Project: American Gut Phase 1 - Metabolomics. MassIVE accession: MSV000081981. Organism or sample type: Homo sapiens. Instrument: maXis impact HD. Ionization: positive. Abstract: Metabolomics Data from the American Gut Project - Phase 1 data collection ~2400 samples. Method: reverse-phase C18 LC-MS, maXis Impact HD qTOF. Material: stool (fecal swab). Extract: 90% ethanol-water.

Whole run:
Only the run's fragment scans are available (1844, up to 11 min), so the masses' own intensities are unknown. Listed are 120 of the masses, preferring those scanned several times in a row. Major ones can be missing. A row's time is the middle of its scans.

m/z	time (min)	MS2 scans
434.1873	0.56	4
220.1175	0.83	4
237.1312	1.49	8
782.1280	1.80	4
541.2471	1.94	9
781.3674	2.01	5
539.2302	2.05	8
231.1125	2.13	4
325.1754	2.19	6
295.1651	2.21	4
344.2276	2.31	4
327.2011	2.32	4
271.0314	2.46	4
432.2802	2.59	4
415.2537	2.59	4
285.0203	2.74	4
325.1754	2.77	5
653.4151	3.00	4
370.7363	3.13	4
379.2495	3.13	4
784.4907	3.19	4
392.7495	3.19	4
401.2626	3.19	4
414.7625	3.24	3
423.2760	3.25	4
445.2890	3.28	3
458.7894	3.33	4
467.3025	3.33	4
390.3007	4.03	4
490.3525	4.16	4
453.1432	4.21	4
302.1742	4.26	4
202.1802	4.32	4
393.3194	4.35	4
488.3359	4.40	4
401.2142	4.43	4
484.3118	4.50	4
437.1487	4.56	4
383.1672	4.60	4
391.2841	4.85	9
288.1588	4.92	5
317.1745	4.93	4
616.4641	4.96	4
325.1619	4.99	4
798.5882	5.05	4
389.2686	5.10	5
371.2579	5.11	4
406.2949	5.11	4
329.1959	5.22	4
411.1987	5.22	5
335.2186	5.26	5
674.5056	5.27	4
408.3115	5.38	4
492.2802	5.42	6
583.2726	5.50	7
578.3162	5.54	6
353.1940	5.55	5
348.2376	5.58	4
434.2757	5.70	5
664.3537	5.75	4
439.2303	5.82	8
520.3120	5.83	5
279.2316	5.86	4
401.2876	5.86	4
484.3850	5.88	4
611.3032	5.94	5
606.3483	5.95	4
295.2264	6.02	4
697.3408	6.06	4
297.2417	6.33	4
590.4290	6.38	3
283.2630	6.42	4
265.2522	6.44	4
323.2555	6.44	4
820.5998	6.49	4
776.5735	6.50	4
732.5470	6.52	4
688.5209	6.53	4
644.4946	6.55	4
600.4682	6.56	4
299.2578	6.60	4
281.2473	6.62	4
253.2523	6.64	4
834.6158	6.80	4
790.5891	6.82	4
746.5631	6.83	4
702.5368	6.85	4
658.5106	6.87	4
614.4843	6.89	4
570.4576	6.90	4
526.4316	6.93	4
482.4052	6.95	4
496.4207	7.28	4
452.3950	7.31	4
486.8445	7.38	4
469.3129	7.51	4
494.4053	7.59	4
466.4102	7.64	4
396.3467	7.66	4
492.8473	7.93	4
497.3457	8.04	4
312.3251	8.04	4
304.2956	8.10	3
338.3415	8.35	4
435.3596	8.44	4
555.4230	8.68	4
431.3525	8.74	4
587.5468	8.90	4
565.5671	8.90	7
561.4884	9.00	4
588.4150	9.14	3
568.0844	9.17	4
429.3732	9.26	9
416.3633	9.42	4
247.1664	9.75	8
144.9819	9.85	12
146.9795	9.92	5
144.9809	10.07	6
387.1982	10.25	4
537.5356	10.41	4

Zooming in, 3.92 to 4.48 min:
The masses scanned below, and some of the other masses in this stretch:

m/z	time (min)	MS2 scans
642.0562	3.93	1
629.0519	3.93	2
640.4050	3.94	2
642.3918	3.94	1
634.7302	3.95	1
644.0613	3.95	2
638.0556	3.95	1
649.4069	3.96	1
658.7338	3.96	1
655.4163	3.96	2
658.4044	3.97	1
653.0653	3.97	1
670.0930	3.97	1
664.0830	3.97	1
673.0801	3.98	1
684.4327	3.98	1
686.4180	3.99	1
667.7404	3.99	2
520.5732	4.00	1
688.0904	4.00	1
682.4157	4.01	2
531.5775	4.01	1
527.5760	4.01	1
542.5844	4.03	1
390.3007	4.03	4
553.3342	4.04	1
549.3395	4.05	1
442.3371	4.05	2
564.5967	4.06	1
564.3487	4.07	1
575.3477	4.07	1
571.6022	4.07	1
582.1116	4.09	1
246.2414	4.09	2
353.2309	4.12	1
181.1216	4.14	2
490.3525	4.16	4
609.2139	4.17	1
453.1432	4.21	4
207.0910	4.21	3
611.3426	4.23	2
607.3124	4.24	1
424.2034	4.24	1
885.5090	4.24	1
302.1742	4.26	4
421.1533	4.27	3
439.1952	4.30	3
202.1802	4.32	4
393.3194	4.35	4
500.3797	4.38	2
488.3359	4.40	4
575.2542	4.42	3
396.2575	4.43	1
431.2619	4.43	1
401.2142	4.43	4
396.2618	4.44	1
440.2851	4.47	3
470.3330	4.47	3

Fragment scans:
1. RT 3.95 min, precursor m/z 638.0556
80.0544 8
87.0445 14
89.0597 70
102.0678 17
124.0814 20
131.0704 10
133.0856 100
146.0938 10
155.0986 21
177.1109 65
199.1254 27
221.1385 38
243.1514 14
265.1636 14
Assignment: Formula C17H18FN9O13P2 ([M+H]+), rings plus double bonds: 14. No structure assigned.
Annotated peaks:
  m/z 87.0445 C4H7O2+
  m/z 89.0597 C4H9O2+
  m/z 131.0704 C6H11O3+

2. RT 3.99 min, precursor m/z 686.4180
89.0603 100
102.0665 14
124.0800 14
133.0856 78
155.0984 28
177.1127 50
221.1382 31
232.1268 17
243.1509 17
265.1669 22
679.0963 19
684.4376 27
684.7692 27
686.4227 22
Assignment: Formula: undetermined. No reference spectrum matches.

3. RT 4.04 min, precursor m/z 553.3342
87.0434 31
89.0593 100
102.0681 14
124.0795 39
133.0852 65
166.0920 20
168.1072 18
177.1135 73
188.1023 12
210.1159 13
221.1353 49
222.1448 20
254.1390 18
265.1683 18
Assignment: Low-mass fragments fit 89.0593 C4H9O2+, 87.0434 C4H7O2+. Commonly read as 89.0593 (polyethylene glycol unit), though other structures fit. Formula: undetermined. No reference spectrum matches.

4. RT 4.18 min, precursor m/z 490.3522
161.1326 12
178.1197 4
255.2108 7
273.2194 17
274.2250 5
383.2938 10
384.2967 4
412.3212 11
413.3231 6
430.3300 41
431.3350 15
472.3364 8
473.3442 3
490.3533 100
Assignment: Ion C29H48NO5+, likely [M+H]+ of C29H47NO5; structure open. Likely class: Steroids and steroid derivatives.
Chance of each structure for C29H47NO5 [M+H]+:
  CC(=O)OC1CC(CO)CNC12OC1CC3C4CCC5CC(O)CCC5(C)C4CCC3(C)C1C2C (in silico) (15%)
  CC(=O)OC1CCC2(C)C(CCC3C2CCC2(C)C3CC3OC4(NCC(CO)CC4O)C(C)C32)C1 (in silico) (3%)
  other (82%)
Annotated peaks:
  m/z 161.1326 C12H17+
  m/z 255.2108 C19H27+
  m/z 383.2938 C26H39O2+
  m/z 412.3212 C27H42NO2+
  m/z 430.3300 C27H44NO3+
  m/z 490.3533 C29H48NO5+ precursor

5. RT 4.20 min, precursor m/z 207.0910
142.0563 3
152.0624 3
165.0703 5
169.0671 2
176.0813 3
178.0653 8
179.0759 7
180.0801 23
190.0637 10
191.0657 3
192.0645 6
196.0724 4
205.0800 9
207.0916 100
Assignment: Ion C14H11N2+, likely [M+H]+ of C14H10N2; structure open. A better scan would help confirm this.
Annotated peaks:
  m/z 152.0624 C12H8+•
  m/z 165.0703 C13H9+
  m/z 178.0653 C13H8N+
  m/z 180.0801 C13H10N+
  m/z 190.0637 C14H8N+
  m/z 207.0916 C14H11N2+ precursor

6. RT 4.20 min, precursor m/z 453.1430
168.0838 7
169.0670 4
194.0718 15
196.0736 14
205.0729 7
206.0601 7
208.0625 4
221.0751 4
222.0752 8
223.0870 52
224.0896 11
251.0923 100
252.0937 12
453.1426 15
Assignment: Ion C22H22ClN6O3+, likely [M+H]+ of C22H21ClN6O3; structure open. Likely class: Benzene and substituted derivatives.
Chance of each structure for C22H21ClN6O3 [M+H]+:
  CCCCc1nc(Cl)c(C(=O)O)n1Cc1ccc(-c2ccccc2-c2nn[nH]n2)c(O)c1 (in silico) (9%)
  CCCCc1nc(Cl)c(C(=O)O)n1Cc1ccc(-c2ccc(O)cc2-c2nn[nH]n2)cc1 (8%)
  CCCCc1nc(Cl)c(C(=O)O)n1Cc1ccc(-c2cc(O)ccc2-c2nn[nH]n2)cc1 (in silico) (4%)
  other (79%)
Annotated peaks:
  m/z 194.0718 C11H13ClN+
  m/z 205.0729 C8H14ClN2O2+
  m/z 206.0601 C14H8NO+
  m/z 208.0625 C10H11ClN3+
  m/z 222.0752 C6H13ClN5O2+
  m/z 223.0870 C13H16ClO+
  m/z 251.0923 C14H11N4O+
  m/z 453.1426 C22H22ClN6O3+ precursor

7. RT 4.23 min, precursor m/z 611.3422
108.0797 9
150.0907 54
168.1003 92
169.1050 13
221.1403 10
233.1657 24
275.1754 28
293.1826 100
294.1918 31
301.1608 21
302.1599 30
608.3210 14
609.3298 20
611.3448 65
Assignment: Ion C33H47N4O7+, likely [M+H]+ of C33H46N4O7; structure open. A better scan would help confirm this.
Annotated peaks:
  m/z 108.0797 C7H10N+
  m/z 150.0907 C9H12NO+
  m/z 168.1003 C7H12N4O+•
  m/z 275.1754 C16H23N2O2+
  m/z 294.1918 C16H26N2O3+•
  m/z 302.1599 C14H24NO6+
  m/z 611.3448 C33H47N4O7+ precursor

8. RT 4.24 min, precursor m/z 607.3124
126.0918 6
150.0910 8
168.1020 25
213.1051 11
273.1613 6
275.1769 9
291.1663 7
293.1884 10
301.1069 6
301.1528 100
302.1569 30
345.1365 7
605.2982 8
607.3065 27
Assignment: Tentative composition C33H43N4O7+.
Annotated peaks:
  m/z 126.0918 C7H12NO+
  m/z 150.0910 C9H12NO+
  m/z 168.1020 C9H14NO2+
  m/z 291.1663 C11H23N4O5+
  m/z 293.1884 C21H25O+
  m/z 301.1528 C17H21N2O3+
  m/z 607.3065 C33H43N4O7+ precursor

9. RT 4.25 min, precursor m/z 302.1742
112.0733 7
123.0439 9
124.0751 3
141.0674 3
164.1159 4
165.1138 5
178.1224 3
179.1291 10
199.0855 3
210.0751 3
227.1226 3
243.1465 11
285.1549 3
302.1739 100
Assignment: Tentative composition C18H24NO3+. A better scan would help confirm this.

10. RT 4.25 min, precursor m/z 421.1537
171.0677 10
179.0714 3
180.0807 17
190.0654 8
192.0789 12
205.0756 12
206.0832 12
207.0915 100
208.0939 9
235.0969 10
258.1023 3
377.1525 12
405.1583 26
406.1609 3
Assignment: [M+H]+ of C22H21ClN6O; best candidate, uncertain: Losartan Carboxaldehyde, CCCCc1nc(Cl)c(C=O)n1Cc1ccc(-c2ccccc2-c2nn[nH]n2)cc1.
Chance of each structure for C22H21ClN6O [M+H]+:
  Losartan Carboxaldehyde, CCCCc1nc(Cl)c(C=O)n1Cc1ccc(-c2ccccc2-c2nn[nH]n2)cc1 (57%)
  other (43%)
Annotated peaks:
  m/z 171.0677 C8H12ClN2+
  m/z 180.0807 C13H10N+
  m/z 190.0654 C14H8N+
  m/z 205.0756 C14H9N2+
  m/z 206.0832 C14H10N2+•
  m/z 207.0915 C14H11N2+
  m/z 235.0969 C14H11N4+

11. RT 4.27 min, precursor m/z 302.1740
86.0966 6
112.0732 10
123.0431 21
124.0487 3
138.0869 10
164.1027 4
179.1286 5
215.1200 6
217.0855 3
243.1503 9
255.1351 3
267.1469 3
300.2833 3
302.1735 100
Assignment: Tentative composition C18H24NO3+. A better scan would help confirm this.

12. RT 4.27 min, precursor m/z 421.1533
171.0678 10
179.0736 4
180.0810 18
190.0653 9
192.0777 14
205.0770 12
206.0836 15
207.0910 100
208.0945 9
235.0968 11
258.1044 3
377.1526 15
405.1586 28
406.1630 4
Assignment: [M+H]+ of C22H21ClN6O; best candidate, uncertain: Losartan Carboxaldehyde, CCCCc1nc(Cl)c(C=O)n1Cc1ccc(-c2ccccc2-c2nn[nH]n2)cc1.
Chance of each structure for C22H21ClN6O [M+H]+:
  Losartan Carboxaldehyde, CCCCc1nc(Cl)c(C=O)n1Cc1ccc(-c2ccccc2-c2nn[nH]n2)cc1 (58%)
  other (42%)
Annotated peaks:
  m/z 171.0678 C8H12ClN2+
  m/z 180.0810 C13H10N+
  m/z 190.0653 C14H8N+
  m/z 205.0770 C13H14Cl+
  m/z 206.0836 C14H10N2+•
  m/z 207.0910 C14H11N2+
  m/z 235.0968 C14H11N4+

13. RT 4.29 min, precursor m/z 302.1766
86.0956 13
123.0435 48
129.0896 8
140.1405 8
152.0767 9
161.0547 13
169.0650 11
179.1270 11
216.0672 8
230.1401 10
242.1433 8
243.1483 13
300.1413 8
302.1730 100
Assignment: Low-mass fragments fit 86.0956 C5H12N+. Commonly read as 86.0956 (leucine or isoleucine immonium), though other structures fit. Formula: undetermined. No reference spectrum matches.

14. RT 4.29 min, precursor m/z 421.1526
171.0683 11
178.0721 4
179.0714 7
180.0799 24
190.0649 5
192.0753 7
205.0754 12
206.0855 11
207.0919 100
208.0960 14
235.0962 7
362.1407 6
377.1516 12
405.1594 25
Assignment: [M+H]+ of C22H21ClN6O; best candidate, uncertain: Losartan Carboxaldehyde, CCCCc1nc(Cl)c(C=O)n1Cc1ccc(-c2ccccc2-c2nn[nH]n2)cc1.
Chance of each structure for C22H21ClN6O [M+H]+:
  Losartan Carboxaldehyde, CCCCc1nc(Cl)c(C=O)n1Cc1ccc(-c2ccccc2-c2nn[nH]n2)cc1 (57%)
  other (43%)
Annotated peaks:
  m/z 171.0683 C8H12ClN2+
  m/z 180.0799 C13H10N+
  m/z 190.0649 C14H8N+
  m/z 205.0754 C14H9N2+
  m/z 206.0855 C13H15Cl+•
  m/z 207.0919 C14H11N2+
  m/z 235.0962 C14H11N4+

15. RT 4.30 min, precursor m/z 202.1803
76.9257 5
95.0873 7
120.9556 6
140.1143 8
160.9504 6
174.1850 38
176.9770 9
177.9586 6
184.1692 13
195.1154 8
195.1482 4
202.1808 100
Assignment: Ion C11H24NO2+, likely [M+H]+ of C11H23NO2; structure open.

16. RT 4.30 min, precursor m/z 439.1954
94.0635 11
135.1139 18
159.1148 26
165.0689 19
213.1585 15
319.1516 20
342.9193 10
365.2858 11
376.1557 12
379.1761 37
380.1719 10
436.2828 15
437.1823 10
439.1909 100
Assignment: Tentative composition C20H32NaO9+. A better scan would help confirm this.

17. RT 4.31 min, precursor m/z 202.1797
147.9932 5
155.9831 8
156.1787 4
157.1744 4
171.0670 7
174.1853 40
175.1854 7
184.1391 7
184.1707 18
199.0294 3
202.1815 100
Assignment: Losses from the precursor: CO to 174.1853. Low-mass fragments fit 174.1853 C10H24NO+. Formula: undetermined. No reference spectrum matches.

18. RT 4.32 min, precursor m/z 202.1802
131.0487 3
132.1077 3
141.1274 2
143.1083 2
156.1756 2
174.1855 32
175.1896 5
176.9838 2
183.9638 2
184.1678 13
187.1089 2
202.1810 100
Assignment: Ion C11H24NO2+, likely [M+H]+ of C11H23NO2; structure open. A better scan would help confirm this.
Annotated peaks:
  m/z 141.1274 C9H17O+
  m/z 174.1855 C10H24NO+
  m/z 202.1810 C11H24NO2+ precursor

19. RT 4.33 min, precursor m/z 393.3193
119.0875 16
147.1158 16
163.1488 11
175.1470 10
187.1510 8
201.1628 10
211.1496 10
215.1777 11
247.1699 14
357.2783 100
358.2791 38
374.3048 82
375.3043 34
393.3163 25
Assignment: Low-mass fragments fit 147.1158 C11H15+. Formula: undetermined. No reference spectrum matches.

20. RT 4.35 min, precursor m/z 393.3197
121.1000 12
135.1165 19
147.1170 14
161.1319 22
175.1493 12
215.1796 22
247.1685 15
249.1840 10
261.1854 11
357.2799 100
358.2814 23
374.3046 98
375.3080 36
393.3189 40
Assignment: Low-mass fragments fit 161.1319 C12H17+, 147.1170 C11H15+, 135.1165 C10H15+. Formula: undetermined. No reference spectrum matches.

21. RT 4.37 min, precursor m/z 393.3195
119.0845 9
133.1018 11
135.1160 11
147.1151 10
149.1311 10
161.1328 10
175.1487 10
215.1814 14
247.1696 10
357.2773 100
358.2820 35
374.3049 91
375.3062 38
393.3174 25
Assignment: Low-mass fragments fit 135.1160 C10H15+, 119.0845 C9H11+. Formula: undetermined. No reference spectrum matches.

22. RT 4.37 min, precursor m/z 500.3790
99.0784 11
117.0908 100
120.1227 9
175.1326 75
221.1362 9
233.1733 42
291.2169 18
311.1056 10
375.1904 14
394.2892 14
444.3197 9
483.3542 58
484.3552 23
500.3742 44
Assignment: [M+NH4]+ of C24H50O9; best candidate, uncertain: PPG (8), CC(O)COC(C)COC(C)COC(C)COC(C)COC(C)COC(C)COC(C)CO.
Chance of each structure for C24H50O9 [M+NH4]+:
  PPG (8), CC(O)COC(C)COC(C)COC(C)COC(C)COC(C)COC(C)COC(C)CO (52%)
  other (48%)
Annotated peaks:
  m/z 117.0908 C6H13O2+
  m/z 175.1326 C9H19O3+
  m/z 233.1733 C12H25O4+
  m/z 500.3742 C24H54NO9+ precursor

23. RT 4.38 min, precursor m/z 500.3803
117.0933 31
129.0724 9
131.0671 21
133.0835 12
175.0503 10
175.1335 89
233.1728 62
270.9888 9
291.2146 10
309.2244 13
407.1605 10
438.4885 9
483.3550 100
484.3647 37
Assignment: Composition C24H54NO9+; not identified further. A better scan would help confirm this.

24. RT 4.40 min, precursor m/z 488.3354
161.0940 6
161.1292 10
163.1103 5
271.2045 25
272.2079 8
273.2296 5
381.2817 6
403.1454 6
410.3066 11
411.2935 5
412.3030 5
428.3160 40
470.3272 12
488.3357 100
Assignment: Composition C29H46NO5+; not identified further. A better scan would help confirm this.
Annotated peaks:
  m/z 271.2045 C19H27O+
  m/z 412.3030 C23H42NO5+
  m/z 428.3160 C27H42NO3+
  m/z 488.3357 C29H46NO5+ precursor

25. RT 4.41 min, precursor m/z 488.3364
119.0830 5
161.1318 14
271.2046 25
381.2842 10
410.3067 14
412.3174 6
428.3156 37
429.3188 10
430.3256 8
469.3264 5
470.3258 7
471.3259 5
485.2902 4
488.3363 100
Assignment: Composition C29H46NO5+; not identified further.
Annotated peaks:
  m/z 161.1318 C12H17+
  m/z 271.2046 C19H27O+
  m/z 428.3156 C27H42NO3+
  m/z 470.3258 C29H44NO4+
  m/z 488.3363 C29H46NO5+ precursor

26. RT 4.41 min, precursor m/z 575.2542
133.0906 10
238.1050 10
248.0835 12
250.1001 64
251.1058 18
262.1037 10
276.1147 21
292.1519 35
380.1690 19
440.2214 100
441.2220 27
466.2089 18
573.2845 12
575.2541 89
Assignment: [M+H]+ of C33H35FN2O6; a weak lead is CC(C)c1c(C(=O)Nc2cccc(O)c2)c(-c2ccccc2)c(-c2ccc(F)cc2)n1CCC(O)CC(O)CC(=O)O or something close to it.
Annotated peaks:
  m/z 250.1001 C14H15FO3+•
  m/z 466.2089 C26H30N2O6+•
  m/z 575.2541 C33H36FN2O6+ precursor

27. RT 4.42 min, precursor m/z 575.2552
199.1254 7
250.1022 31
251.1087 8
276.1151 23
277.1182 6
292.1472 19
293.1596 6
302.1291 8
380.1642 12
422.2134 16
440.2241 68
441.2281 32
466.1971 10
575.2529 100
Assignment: para-Hydroxyatorvastatin, CC(C)c1c(C(=O)Nc2ccc(O)cc2)c(-c2ccccc2)c(-c2ccc(F)cc2)n1CCC(O)CC(O)CC(=O)O or a close isomer (C33H35FN2O6, [M+H]+).
Chance of each structure for C33H35FN2O6 [M+H]+:
  para-Hydroxyatorvastatin, CC(C)c1c(C(=O)Nc2ccc(O)cc2)c(-c2ccccc2)c(-c2ccc(F)cc2)n1CCC(O)CC(O)CC(=O)O (44%)
  ortho-Hydroxyatorvastatin, CC(C)c1c(C(=O)Nc2ccccc2O)c(-c2ccccc2)c(-c2ccc(F)cc2)n1CCC(O)CC(O)CC(=O)O (12%)
  other (44%)
Annotated peaks:
  m/z 250.1022 C17H13FN+
  m/z 276.1151 C16H17FO3+•
  m/z 292.1472 C17H21FO3+•
  m/z 302.1291 C21H18O2+•
  m/z 422.2134 C29H27FN2+•
  m/z 575.2529 C33H36FN2O6+ precursor

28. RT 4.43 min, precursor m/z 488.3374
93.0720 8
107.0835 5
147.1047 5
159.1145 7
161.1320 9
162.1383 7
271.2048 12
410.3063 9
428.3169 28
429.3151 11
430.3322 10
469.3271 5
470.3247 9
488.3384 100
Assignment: Composition C29H46NO5+; not identified further.

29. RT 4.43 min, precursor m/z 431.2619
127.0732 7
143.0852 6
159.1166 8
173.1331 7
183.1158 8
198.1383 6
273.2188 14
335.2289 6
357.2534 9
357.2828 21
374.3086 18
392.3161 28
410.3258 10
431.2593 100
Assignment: Low-mass fragments fit 159.1166 C12H15+, 143.0852 C11H11+. Formula: undetermined. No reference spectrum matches.

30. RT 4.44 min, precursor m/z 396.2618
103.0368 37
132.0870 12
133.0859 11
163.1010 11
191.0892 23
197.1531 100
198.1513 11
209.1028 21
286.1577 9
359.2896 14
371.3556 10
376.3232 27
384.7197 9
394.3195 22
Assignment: Formula: undetermined. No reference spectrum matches.

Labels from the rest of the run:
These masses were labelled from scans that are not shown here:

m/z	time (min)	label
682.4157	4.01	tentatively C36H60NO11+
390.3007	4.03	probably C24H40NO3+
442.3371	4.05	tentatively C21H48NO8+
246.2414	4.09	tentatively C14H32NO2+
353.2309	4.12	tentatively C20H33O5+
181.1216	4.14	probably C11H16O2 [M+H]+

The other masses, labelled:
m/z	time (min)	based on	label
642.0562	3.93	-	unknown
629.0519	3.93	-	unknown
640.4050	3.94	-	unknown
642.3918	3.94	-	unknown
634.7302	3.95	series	probably an ethoxylated polymer, in a series 44.026 Da apart in neutral mass
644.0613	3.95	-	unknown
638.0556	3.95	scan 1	probably C17H18FN9O13P2 [M+H]+
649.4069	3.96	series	probably an ethoxylated polymer, in a series 44.026 Da apart in neutral mass
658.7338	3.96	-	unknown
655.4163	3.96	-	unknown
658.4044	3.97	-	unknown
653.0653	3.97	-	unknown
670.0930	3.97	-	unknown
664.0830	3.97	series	probably an ethoxylated polymer, in a series 44.026 Da apart in neutral mass
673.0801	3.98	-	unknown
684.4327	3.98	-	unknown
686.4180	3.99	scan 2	unknown
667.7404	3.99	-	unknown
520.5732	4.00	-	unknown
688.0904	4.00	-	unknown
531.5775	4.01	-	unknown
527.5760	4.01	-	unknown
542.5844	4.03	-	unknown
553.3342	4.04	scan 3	unknown
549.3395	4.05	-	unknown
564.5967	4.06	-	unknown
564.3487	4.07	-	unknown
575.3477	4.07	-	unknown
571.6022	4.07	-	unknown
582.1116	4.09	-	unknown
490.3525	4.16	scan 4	probably C29H47NO5 [M+H]+
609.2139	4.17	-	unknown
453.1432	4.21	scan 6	probably C22H21ClN6O3 [M+H]+
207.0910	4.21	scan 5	probably C14H10N2 [M+H]+
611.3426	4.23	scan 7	probably C33H46N4O7 [M+H]+
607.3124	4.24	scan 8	tentatively C33H43N4O7+
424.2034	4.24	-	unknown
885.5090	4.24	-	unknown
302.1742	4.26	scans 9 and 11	tentatively C18H24NO3+
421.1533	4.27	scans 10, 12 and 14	tentatively Losartan Carboxaldehyde, C22H21ClN6O [M+H]+
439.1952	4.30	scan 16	tentatively C20H32NaO9+
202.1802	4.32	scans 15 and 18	probably C11H23NO2 [M+H]+
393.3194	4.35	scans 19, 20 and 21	unknown
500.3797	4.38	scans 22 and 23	tentatively PPG (8), C24H50O9 [M+NH4]+, usually a lab contaminant
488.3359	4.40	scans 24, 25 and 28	probably C29H46NO5+
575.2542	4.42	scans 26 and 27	para-Hydroxyatorvastatin or an isomer, C33H35FN2O6 [M+H]+
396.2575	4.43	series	probably an ethoxylated polymer, in a series 44.026 Da apart in neutral mass
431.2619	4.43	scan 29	unknown
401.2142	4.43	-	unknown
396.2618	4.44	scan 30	unknown
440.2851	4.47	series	probably an ethoxylated polymer, in a series 44.026 Da apart in neutral mass
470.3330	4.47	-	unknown